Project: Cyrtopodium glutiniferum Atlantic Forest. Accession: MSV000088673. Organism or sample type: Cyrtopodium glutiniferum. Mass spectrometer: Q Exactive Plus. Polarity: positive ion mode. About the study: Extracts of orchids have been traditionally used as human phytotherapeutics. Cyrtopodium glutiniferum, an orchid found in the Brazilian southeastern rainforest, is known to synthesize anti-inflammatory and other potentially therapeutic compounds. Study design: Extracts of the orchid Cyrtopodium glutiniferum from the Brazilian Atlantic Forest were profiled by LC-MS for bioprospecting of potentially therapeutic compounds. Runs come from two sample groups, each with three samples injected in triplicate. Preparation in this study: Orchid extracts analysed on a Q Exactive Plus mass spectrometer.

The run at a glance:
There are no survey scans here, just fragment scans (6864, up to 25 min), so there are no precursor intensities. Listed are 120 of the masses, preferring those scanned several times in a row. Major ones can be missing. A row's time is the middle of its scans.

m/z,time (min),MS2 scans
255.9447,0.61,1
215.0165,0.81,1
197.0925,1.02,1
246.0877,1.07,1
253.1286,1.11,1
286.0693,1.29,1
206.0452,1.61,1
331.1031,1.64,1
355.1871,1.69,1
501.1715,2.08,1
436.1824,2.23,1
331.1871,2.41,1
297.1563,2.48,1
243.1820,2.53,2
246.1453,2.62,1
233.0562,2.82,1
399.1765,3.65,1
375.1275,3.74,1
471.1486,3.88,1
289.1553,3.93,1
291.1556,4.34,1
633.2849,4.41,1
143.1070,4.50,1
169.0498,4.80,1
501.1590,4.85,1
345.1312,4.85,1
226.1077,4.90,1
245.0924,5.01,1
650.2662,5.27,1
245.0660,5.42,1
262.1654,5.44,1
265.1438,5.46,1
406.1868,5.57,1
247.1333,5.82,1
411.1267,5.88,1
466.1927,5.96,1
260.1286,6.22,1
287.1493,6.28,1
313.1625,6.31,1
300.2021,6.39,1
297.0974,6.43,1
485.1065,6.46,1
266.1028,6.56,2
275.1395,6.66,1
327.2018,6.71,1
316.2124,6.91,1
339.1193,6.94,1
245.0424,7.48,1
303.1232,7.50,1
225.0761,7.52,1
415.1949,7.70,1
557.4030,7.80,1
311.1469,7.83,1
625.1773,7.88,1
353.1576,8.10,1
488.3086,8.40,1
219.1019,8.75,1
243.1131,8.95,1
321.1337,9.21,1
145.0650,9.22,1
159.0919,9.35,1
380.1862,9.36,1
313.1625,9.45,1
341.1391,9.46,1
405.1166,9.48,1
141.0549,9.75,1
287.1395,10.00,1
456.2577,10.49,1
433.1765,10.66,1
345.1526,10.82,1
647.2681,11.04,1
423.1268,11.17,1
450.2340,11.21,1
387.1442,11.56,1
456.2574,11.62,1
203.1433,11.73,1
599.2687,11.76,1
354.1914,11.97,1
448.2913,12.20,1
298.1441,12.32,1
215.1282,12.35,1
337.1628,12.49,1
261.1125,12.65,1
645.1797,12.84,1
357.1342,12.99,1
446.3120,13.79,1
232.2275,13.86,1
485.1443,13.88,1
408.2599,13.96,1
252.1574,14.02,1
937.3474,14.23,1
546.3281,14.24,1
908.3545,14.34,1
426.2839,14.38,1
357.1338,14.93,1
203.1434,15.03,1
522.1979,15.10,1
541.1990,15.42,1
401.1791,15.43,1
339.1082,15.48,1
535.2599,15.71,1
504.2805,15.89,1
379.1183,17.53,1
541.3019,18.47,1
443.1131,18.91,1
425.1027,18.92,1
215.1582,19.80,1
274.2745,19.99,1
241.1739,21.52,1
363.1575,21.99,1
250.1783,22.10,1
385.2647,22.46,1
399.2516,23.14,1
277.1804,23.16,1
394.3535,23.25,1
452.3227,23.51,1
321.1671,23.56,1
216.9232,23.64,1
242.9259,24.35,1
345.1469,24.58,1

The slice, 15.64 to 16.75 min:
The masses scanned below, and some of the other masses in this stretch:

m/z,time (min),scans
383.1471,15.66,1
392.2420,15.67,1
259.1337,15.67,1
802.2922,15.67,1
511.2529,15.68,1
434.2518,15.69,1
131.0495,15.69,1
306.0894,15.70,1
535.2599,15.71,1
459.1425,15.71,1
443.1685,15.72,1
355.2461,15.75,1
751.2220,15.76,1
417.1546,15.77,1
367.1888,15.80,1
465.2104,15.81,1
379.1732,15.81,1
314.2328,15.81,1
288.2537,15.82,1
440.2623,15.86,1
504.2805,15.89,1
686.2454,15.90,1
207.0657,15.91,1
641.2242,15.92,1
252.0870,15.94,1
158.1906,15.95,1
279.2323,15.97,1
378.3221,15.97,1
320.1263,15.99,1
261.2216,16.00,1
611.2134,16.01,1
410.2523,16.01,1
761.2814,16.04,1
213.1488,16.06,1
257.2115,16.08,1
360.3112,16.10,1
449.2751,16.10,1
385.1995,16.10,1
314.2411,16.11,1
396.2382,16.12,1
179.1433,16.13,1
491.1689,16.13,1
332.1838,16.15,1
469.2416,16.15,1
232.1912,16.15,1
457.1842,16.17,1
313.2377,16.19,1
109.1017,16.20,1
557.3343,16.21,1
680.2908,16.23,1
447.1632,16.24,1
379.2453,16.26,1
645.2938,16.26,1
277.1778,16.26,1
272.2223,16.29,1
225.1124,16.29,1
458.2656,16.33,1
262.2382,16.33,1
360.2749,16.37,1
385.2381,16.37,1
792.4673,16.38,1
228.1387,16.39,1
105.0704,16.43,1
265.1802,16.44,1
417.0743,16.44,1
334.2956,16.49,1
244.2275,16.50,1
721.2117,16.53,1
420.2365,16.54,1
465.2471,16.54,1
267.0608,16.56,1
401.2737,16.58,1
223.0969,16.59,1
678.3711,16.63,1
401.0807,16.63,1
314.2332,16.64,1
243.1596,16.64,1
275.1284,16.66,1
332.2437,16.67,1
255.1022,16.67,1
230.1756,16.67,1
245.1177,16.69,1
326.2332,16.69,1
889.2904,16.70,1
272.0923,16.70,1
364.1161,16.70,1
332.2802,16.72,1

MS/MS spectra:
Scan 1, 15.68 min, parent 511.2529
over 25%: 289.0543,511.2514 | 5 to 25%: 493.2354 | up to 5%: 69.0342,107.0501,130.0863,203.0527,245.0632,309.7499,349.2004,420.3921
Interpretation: C24H40NaO10+; most likely C24H40O10 as [M+Na]+. No structure assigned.
Peaks: 69.0342 = C4H5O+; 107.0501 = C7H7O+; 203.0527 = C6H12NaO6+; 289.0543 = C9H14NaO9+; 349.2004 = C18H30NaO5+ (C6H10O5 lost); 511.2514 = precursor

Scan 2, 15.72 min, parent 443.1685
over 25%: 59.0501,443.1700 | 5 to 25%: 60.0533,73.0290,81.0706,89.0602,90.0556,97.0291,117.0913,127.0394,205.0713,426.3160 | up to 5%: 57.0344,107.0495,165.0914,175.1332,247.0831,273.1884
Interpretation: C22H28NaO8+; most likely C22H28O8 as [M+Na]+. No structure assigned. Another ion of the same compound would help confirm this.
Peaks: 57.0344 = C3H5O+; 59.0501 = C3H7O+; 73.0290 = C3H5O2+; 81.0706 = C6H9+; 89.0602 = C4H9O2+; 97.0291 = C5H5O2+; 107.0495 = C7H7O+; 117.0913 = C6H13O2+; 127.0394 = C6H7O3+; 165.0914 = C10H13O2+; 175.1332 = C9H19O3+; 205.0713 = C8H13O6+; 247.0831 = C10H15O7+ (C12H13NaO lost); 443.1700 = precursor

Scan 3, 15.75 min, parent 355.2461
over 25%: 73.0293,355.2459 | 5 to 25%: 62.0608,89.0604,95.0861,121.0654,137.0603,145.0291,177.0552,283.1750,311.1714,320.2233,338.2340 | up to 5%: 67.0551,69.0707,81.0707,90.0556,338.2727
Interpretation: C18H36NaO5+; most likely C18H36O5 as [M+Na]+. No structure assigned. Another ion of the same compound would help confirm this.
Peaks: 67.0551 = C5H7+; 69.0707 = C5H9+; 73.0293 = C3H5O2+; 81.0707 = C6H9+; 95.0861 = C7H11+; 121.0654 = C8H9O+; 137.0603 = C8H9O2+; 355.2459 = precursor

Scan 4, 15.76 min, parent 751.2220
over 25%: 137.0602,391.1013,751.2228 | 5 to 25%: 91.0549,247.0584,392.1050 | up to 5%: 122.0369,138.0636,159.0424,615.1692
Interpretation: C36H40NaO16+; most likely C36H40O16 as [M+Na]+. No structure assigned.
Peaks: 91.0549 = C7H7+; 137.0602 = C8H9O2+; 159.0424 = C8H8NaO2+; 247.0584 = C11H12NaO5+; 391.1013 = C17H20NaO9+; 751.2228 = precursor

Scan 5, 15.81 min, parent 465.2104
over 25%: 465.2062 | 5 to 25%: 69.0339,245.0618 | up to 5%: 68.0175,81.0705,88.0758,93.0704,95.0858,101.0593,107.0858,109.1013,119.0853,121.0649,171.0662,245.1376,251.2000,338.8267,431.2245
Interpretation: Mass differences fit H2S to 431.2245. Low-mass fragments fit 171.0662 C8H11O4+, 109.1013 C8H13+, 107.0858 C8H11+, 95.0858 C7H11+, 93.0704 C7H9+, 88.0758 C4H10NO+, 81.0705 C6H9+, 69.0339 C4H5O+. No formula scored well. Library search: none.

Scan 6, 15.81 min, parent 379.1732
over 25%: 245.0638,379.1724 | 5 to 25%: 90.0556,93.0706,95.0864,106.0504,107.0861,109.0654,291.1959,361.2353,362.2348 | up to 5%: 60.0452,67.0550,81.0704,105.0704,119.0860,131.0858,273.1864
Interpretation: Low-mass fragments fit 131.0858 C10H11+, 119.0860 C9H11+, 109.0654 C7H9O+, 107.0861 C8H11+, 106.0504 C3H8NO3+, 105.0704 C8H9+, 95.0864 C7H11+, 93.0706 C7H9+, 90.0556 C3H8NO2+, 81.0704 C6H9+, 67.0550 C5H7+. No formula scored well. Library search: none.

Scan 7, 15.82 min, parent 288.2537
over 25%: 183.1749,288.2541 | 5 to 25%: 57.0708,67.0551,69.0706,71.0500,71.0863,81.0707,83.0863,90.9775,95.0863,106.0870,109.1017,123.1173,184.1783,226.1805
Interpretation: Ion formula C16H34NO3+; adduct and structure open.
Peaks: 57.0708 = C4H9+; 67.0551 = C5H7+; 69.0706 = C5H9+; 71.0500 = C4H7O+; 71.0863 = C5H11+; 81.0707 = C6H9+; 83.0863 = C6H11+; 95.0863 = C7H11+; 106.0870 = C4H12NO2+ (C12H22O lost); 109.1017 = C8H13+; 123.1173 = C9H15+; 183.1749 = C12H23O+ (C4H11NO2 lost); 226.1805 = C13H24NO2+; 288.2541 = precursor

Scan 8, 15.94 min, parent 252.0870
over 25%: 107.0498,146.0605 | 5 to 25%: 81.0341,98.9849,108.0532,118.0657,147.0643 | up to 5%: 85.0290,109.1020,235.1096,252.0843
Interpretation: Ion formula probably C12H14NO5+.
Peaks: 81.0341 = C5H5O+ (C7H9NO4 lost); 85.0290 = C4H5O2+ (C8H9NO3 lost); 107.0498 = C7H7O+ (C5H7NO4 lost); 118.0657 = C8H8N+ (C4H6O5 lost); 146.0605 = C9H8NO+ (C3H6O4 lost)

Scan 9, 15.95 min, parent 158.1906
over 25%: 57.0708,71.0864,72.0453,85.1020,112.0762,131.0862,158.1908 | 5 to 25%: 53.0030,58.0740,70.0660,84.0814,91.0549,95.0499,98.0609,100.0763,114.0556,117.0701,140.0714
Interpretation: Ion formula C10H24N+; adduct and structure open. Class: Organonitrogen compounds.
Peaks: 57.0708 = C4H9+ (C6H15N lost); 71.0864 = C5H11+ (C5H13N lost); 85.1020 = C6H13+ (C4H11N lost); 158.1908 = precursor

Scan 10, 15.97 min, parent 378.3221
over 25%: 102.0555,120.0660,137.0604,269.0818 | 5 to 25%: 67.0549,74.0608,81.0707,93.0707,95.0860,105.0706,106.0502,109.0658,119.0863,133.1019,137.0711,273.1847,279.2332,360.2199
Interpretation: Ion formula C20H44NO5+; adduct and structure open. Another ion of the same compound would help confirm this.
Peaks: 67.0549 = C5H7+; 74.0608 = C3H8NO+; 81.0707 = C6H9+; 93.0707 = C7H9+; 95.0860 = C7H11+; 102.0555 = C4H8NO2+; 105.0706 = C8H9+; 106.0502 = C3H8NO3+; 109.0658 = C7H9O+; 119.0863 = C9H11+; 120.0660 = C4H10NO3+; 133.1019 = C10H13+; 137.0604 = C8H9O2+; 279.2332 = C18H31O2+

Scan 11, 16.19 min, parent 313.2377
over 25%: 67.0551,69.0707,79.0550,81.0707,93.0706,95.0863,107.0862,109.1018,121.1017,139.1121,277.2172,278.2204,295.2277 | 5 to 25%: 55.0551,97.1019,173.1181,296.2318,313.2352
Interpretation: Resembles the [M+H]+ spectrum of FA 18:2;O (m/z 297.2424); the precursor differs by +O. So [M+H]+ of C18H32O4. The formula is firmer than the structure.
Peaks: 55.0551 = C4H7+; 67.0551 = C5H7+; 69.0707 = C5H9+; 79.0550 = C6H7+; 81.0707 = C6H9+; 93.0706 = C7H9+; 95.0863 = C7H11+; 97.1019 = C7H13+; 107.0862 = C8H11+; 109.1018 = C8H13+; 121.1017 = C9H13+ (C9H20O4 lost); 139.1121 = C9H15O+ (C9H18O3 lost); 277.2172 = C18H29O2+ (2 H2O lost); 295.2277 = C18H31O3+ (H2O lost)

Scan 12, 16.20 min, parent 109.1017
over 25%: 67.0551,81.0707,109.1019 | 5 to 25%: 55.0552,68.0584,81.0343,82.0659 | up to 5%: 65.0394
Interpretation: Ion formula C8H13+; adduct and structure open.
Peaks: 55.0552 = C4H7+ (C4H6 lost); 65.0394 = C5H5+ (C3H8 lost); 67.0551 = C5H7+ (C3H6 lost); 81.0707 = C6H9+ (C2H4 lost); 109.1019 = precursor

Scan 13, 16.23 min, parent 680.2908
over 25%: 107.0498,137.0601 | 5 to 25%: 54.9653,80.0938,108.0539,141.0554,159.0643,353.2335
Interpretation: Low-mass fragments fit 141.0554 C7H9O3+, 107.0498 C7H7O+. No formula scored well. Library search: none.

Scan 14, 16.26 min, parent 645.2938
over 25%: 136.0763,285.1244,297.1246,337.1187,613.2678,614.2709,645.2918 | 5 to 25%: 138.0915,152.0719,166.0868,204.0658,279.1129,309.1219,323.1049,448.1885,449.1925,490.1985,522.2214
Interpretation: C35H41N4O8+; most likely C35H40N4O8 as [M+H]+. No structure assigned.
Peaks: 136.0763 = C8H10NO+; 138.0915 = C8H12NO+; 152.0719 = C8H10NO2+; 166.0868 = C9H12NO2+; 204.0658 = C11H10NO3+; 285.1244 = C16H17N2O3+; 297.1246 = C17H17N2O3+; 323.1049 = C18H15N2O4+; 448.1885 = C25H26N3O5+ (C10H15NO3 lost); 490.1985 = C27H28N3O6+ (C8H13NO2 lost); 613.2678 = C34H37N4O7+ (CH4O lost); 645.2918 = precursor

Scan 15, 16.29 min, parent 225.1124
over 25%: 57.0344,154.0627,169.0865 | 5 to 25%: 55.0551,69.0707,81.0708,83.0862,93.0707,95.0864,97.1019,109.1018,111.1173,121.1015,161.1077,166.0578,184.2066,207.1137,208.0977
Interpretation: C12H17O4+; most likely C12H16O4 as [M+H]+. No structure assigned.
Peaks: 55.0551 = C4H7+ (C8H10O4 lost); 57.0344 = C3H5O+ (C9H12O3 lost); 69.0707 = C5H9+ (C7H8O4 lost); 81.0708 = C6H9+ (C6H8O4 lost); 83.0862 = C6H11+ (C6H6O4 lost); 93.0707 = C7H9+ (C5H8O4 lost); 95.0864 = C7H11+ (C5H6O4 lost); 97.1019 = C7H13+ (C5H4O4 lost); 109.1018 = C8H13+ (C4H4O4 lost); 111.1173 = C8H15+ (C4H2O4 lost); 121.1015 = C9H13+ (C3H4O4 lost); 154.0627 = C8H10O3+•; 169.0865 = C9H13O3+ (C3H4O lost)

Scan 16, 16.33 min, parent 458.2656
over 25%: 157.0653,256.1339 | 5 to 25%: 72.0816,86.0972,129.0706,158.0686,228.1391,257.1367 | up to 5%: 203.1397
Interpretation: C25H36N3O5+; most likely C25H35N3O5 as [M+H]+. No structure assigned.
Peaks: 72.0816 = C4H10N+; 86.0972 = C5H12N+; 129.0706 = C10H9+; 157.0653 = C11H9O+; 203.1397 = C9H19N2O3+; 228.1391 = C15H18NO+; 256.1339 = C16H18NO2+

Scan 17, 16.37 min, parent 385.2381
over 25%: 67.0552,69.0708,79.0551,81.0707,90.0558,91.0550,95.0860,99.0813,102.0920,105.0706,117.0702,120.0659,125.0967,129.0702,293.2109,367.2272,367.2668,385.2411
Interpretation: Ion formula C24H33O4+; adduct and structure open.
Peaks: 67.0552 = C5H7+; 69.0708 = C5H9+; 79.0551 = C6H7+; 81.0707 = C6H9+; 91.0550 = C7H7+; 95.0860 = C7H11+; 99.0813 = C6H11O+; 105.0706 = C8H9+; 117.0702 = C9H9+; 125.0967 = C8H13O+; 129.0702 = C10H9+; 385.2411 = precursor

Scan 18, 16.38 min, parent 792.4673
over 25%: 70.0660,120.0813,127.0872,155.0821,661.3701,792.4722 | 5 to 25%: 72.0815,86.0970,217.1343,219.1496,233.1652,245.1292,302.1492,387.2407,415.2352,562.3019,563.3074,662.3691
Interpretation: C42H62N7O8+; most likely C42H61N7O8 as [M+H]+. No structure assigned.
Peaks: 70.0660 = C4H8N+; 72.0815 = C4H10N+; 86.0970 = C5H12N+; 120.0813 = C8H10N+; 127.0872 = C6H11N2O+; 155.0821 = C7H11N2O2+; 217.1343 = C13H17N2O+; 219.1496 = C13H19N2O+; 233.1652 = C14H21N2O+; 245.1292 = C14H17N2O2+; 562.3019 = C26H40N7O7+; 662.3691 = C35H48N7O6+ (C7H14O2 lost); 792.4722 = precursor

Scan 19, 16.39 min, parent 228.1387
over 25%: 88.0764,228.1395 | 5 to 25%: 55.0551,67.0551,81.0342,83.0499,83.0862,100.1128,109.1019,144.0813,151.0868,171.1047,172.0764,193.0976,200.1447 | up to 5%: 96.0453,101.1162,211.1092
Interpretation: C15H18NO+; most likely C15H17NO as [M+H]+. No structure assigned.
Peaks: 55.0551 = C4H7+ (C11H11NO lost); 67.0551 = C5H7+ (C10H11NO lost); 81.0342 = C5H5O+ (C10H13N lost); 83.0499 = C5H7O+ (C10H11N lost); 83.0862 = C6H11+ (C9H7NO lost); 88.0764 = C4H10NO+ (C11H8 lost); 96.0453 = C5H6NO+ (C10H12 lost); 109.1019 = C8H13+ (C7H5NO lost); 144.0813 = C10H10N+ (C5H8O lost); 171.1047 = C12H13N+•; 172.0764 = C11H10NO+ (C4H8 lost); 200.1447 = C14H18N+ (CO lost); 228.1395 = precursor

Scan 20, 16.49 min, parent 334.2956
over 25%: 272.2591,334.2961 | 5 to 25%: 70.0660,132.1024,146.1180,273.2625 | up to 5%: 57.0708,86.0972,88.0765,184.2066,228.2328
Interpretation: [M+H]+ of C18H39NO4; a weak lead is 2-[2-[decyl-[2-(2-hydroxyethoxy)ethyl]amino]ethoxy]ethanol, CCCCCCCCCCN(CCOCCO)CCOCCO or something close to it.
Peaks: 57.0708 = C4H9+; 70.0660 = C4H8N+; 86.0972 = C5H12N+; 88.0765 = C4H10NO+; 132.1024 = C6H14NO2+; 146.1180 = C7H16NO2+ (C11H24O2 lost); 184.2066 = C12H26N+ (C6H14O4 lost); 228.2328 = C14H30NO+ (C4H10O3 lost); 272.2591 = C16H34NO2+ (C2H6O2 lost); 334.2961 = precursor

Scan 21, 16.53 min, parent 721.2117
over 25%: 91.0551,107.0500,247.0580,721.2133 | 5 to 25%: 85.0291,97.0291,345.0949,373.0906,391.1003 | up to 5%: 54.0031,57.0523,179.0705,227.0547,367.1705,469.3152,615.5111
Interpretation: Low-mass fragments fit 107.0500 C7H7O+, 97.0291 C5H5O2+, 91.0551 C7H7+, 85.0291 C4H5O2+. Often a marker: 91.0551 (benzyl or tropylium); isomers are possible. No formula scored well. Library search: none.

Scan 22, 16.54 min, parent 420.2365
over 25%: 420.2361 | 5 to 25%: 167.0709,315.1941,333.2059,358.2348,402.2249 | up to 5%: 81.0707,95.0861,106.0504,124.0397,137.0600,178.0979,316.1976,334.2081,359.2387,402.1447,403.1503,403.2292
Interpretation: C21H35NNaO6+; most likely C21H35NO6 as [M+Na]+. No structure assigned.
Peaks: 81.0707 = C6H9+; 95.0861 = C7H11+; 106.0504 = C3H8NO3+; 124.0397 = C6H6NO2+; 137.0600 = C8H9O2+; 167.0709 = C9H11O3+; 315.1941 = C18H28NaO3+ (C3H7NO3 lost); 333.2059 = C18H30NaO4+ (C3H5NO2 lost); 420.2361 = precursor

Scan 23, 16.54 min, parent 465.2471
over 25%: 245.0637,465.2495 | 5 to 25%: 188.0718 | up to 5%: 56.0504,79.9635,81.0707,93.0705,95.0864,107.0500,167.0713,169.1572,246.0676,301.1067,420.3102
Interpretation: C23H38NaO8+; most likely C23H38O8 as [M+Na]+. No structure assigned.
Peaks: 81.0707 = C6H9+; 93.0705 = C7H9+; 95.0864 = C7H11+; 107.0500 = C7H7O+; 167.0713 = C9H11O3+; 245.0637 = C8H14NaO7+; 465.2495 = precursor

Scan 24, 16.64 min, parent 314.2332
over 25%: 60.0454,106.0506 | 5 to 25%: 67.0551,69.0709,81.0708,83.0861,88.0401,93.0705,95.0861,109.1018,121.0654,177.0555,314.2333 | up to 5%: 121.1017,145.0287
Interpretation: Ion formula C17H32NO4+; adduct and structure open. Class: Carboxylic acids and derivatives.
Peaks: 60.0454 = C2H6NO+; 67.0551 = C5H7+; 69.0709 = C5H9+; 81.0708 = C6H9+; 83.0861 = C6H11+; 88.0401 = C3H6NO2+; 93.0705 = C7H9+; 95.0861 = C7H11+; 106.0506 = C3H8NO3+; 109.1018 = C8H13+; 121.0654 = C8H9O+; 121.1017 = C9H13+ (C8H19NO4 lost); 314.2333 = precursor

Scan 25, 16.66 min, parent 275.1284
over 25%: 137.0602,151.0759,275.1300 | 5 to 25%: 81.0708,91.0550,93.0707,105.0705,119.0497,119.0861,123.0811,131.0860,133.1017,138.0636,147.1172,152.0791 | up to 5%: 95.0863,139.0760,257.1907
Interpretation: [M+H]+ of C16H18O4; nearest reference COc1cc(O)cc(CCc2ccc(O)c(OC)c2)c1, or a close isomer.
Peaks: 91.0550 = C7H7+ (C9H12O4 lost); 93.0707 = C7H9+ (C9H10O4 lost); 95.0863 = C7H11+ (C9H8O4 lost); 119.0497 = C8H7O+ (C8H12O3 lost); 123.0811 = C8H11O+ (C8H8O3 lost); 137.0602 = C8H9O2+ (C8H10O2 lost); 139.0760 = C8H11O2+ (C8H8O2 lost); 151.0759 = C9H11O2+ (C7H8O2 lost); 275.1300 = precursor

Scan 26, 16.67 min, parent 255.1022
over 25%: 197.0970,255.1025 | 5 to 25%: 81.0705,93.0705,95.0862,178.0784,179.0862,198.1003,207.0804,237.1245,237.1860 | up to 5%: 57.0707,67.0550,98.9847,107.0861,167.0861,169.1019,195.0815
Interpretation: Ion formula C16H15O3+; adduct and structure open.
Peaks: 57.0707 = C4H9+ (C12H6O3 lost); 67.0550 = C5H7+ (C11H8O3 lost); 81.0705 = C6H9+ (C10H6O3 lost); 93.0705 = C7H9+ (C9H6O3 lost); 107.0861 = C8H11+ (C8H4O3 lost); 167.0861 = C13H11+ (C3H4O3 lost); 169.1019 = C13H13+ (C3H2O3 lost); 178.0784 = C14H10+•; 179.0862 = C14H11+ (C2H4O3 lost); 195.0815 = C14H11O+ (C2H4O2 lost); 197.0970 = C14H13O+ (C2H2O2 lost); 255.1025 = precursor

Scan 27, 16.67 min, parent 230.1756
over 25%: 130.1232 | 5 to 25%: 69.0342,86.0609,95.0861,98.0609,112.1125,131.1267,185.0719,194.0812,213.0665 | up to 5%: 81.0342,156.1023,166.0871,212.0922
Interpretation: C12H23NO3, [M+H]+: Icaridin or an isomer (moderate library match). CCC(C)OC(=O)N1CCCCC1CCO.
Peaks: 95.0861 = C7H11+ (C5H13NO3 lost); 112.1125 = C7H14N+ (C5H10O3 lost); 130.1232 = C7H16NO+ (C5H8O2 lost); 156.1023 = C8H14NO2+ (C4H10O lost)

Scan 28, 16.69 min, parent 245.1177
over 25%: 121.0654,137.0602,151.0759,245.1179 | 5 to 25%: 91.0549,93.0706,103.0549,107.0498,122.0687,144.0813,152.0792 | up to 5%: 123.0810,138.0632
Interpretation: Ion formula C15H17O3+; adduct and structure open.
Peaks: 91.0549 = C7H7+ (C8H10O3 lost); 93.0706 = C7H9+ (C8H8O3 lost); 103.0549 = C8H7+ (C7H10O3 lost); 107.0498 = C7H7O+ (C8H10O2 lost); 121.0654 = C8H9O+ (C7H8O2 lost); 123.0810 = C8H11O+ (C7H6O2 lost); 137.0602 = C8H9O2+ (C7H8O lost); 151.0759 = C9H11O2+ (C6H6O lost); 245.1179 = precursor

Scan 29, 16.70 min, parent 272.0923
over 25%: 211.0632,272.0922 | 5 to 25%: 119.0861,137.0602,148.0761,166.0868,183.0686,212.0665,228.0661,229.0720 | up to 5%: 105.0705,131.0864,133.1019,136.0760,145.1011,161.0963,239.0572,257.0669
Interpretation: C15H14NO4+; most likely C15H13NO4 as [M+H]+. No structure assigned.
Peaks: 105.0705 = C8H9+ (C7H5NO4 lost); 119.0861 = C9H11+ (C6H3NO4 lost); 131.0864 = C10H11+ (C5H3NO4 lost); 136.0760 = C8H10NO+ (C7H4O3 lost); 137.0602 = C8H9O2+ (C7H5NO2 lost); 148.0761 = C9H10NO+ (C6H4O3 lost); 183.0686 = C12H9NO+•; 211.0632 = C13H9NO2+•; 228.0661 = C13H10NO3+ (C2H4O lost); 272.0922 = precursor

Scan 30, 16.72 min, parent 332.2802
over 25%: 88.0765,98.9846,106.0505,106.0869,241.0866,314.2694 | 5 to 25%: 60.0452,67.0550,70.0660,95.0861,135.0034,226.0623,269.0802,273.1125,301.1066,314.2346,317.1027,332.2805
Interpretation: Ion formula C18H38NO4+; adduct and structure open.
Peaks: 60.0452 = C2H6NO+; 67.0550 = C5H7+; 70.0660 = C4H8N+; 88.0765 = C4H10NO+; 95.0861 = C7H11+; 106.0505 = C3H8NO3+; 106.0869 = C4H12NO2+; 332.2805 = precursor

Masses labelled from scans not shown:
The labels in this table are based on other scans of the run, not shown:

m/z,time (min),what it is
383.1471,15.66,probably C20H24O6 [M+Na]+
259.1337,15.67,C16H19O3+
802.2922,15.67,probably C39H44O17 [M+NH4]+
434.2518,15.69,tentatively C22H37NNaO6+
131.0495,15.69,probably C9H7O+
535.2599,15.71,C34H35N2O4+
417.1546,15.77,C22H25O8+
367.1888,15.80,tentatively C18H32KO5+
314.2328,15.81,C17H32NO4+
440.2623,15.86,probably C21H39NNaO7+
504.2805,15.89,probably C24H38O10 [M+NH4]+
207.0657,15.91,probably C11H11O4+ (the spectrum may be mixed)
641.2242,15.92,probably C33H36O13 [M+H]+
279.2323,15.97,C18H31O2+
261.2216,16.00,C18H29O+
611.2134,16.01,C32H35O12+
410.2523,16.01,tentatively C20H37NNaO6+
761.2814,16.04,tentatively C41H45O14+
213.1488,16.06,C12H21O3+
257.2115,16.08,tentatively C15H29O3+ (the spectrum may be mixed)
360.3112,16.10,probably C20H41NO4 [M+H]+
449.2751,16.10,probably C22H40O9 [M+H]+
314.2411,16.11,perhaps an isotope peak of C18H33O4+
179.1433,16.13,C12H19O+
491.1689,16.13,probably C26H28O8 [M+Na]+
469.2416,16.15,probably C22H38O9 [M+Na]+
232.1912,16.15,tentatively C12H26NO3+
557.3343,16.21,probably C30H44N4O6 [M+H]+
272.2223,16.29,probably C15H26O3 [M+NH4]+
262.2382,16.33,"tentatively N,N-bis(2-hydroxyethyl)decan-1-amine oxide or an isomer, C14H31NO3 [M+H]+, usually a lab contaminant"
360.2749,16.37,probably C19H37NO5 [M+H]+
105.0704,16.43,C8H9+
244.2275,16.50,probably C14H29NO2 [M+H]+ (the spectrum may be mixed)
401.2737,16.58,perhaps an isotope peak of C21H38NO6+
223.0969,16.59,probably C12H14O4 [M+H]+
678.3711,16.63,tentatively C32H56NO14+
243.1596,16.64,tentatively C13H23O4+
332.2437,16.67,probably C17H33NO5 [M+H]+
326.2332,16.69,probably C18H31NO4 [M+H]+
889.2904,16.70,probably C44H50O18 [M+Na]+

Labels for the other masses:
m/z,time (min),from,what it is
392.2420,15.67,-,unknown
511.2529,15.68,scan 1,probably C24H40O10 [M+Na]+
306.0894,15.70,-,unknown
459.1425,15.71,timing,probably [M+K]+ of the molecule that gives 443.1685 (C22H28O8)
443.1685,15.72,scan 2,probably C22H28O8 [M+Na]+
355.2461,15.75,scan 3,probably C18H36O5 [M+Na]+
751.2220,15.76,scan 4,probably C36H40O16 [M+Na]+
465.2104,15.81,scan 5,unknown
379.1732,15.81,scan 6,unknown
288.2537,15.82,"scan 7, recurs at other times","C16H34NO3+ (perhaps background, or a peak's tail)"
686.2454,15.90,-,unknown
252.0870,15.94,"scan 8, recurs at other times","tentatively C12H14NO5+ (perhaps background, or a peak's tail)"
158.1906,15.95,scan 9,C10H24N+
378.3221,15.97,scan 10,probably C20H44NO5+
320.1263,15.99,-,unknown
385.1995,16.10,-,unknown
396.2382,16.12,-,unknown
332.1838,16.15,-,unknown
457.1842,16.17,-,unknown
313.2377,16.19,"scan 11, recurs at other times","probably C18H32O4 [M+H]+ (perhaps background, or a peak's tail)"
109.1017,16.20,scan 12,C8H13+
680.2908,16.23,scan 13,unknown
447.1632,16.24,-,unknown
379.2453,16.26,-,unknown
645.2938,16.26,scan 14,probably C35H40N4O8 [M+H]+
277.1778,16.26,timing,probably [M+Na]+ of the molecule that gives 272.2223 (C15H26O3)
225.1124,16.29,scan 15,probably C12H16O4 [M+H]+
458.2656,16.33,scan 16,probably C25H35N3O5 [M+H]+
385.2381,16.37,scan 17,C24H33O4+
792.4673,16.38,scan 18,probably C42H61N7O8 [M+H]+
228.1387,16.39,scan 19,probably C15H17NO [M+H]+
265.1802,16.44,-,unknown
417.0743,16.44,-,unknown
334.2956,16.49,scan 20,"tentatively 2-[2-[decyl-[2-(2-hydroxyethoxy)ethyl]amino]ethoxy]ethanol or an isomer, C18H39NO4 [M+H]+, usually a lab contaminant"
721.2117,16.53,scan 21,unknown
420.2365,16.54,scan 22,probably C21H35NO6 [M+Na]+
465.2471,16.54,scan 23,probably C23H38O8 [M+Na]+
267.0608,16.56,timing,probably [M+2Na-H]+ of the molecule that gives 223.0969 (C12H14O4)
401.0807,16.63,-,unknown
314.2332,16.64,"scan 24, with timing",probably [M+H-H2O]+ of the molecule that gives 332.2437 (C17H33NO5)
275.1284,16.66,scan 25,"tentatively COc1cc(O)cc(CCc2ccc(O)c(OC)c2)c1 or an isomer, C16H18O4 [M+H]+"
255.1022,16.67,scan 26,C16H15O3+
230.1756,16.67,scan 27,"tentatively Icaridin or an isomer, C12H23NO3 [M+H]+"
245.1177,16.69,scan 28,C15H17O3+
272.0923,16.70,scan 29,probably C15H13NO4 [M+H]+
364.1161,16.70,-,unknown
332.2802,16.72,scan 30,C18H38NO4+

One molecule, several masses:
- At 15.72 min, 2 masses probably come from one molecule, C22H28O8: 443.1685 [M+Na]+ and 459.1425 [M+K]+.
- At 16.29 min, 2 masses probably come from one molecule, C15H26O3: 272.2223 [M+NH4]+ and 277.1778 [M+Na]+.
- At 16.59 min, 2 masses probably come from one molecule, C12H14O4: 223.0969 [M+H]+ and 267.0608 [M+2Na-H]+.
- At 16.67 min, 2 masses probably come from one molecule, C17H33NO5: 332.2437 [M+H]+ and 314.2332 [M+H-H2O]+.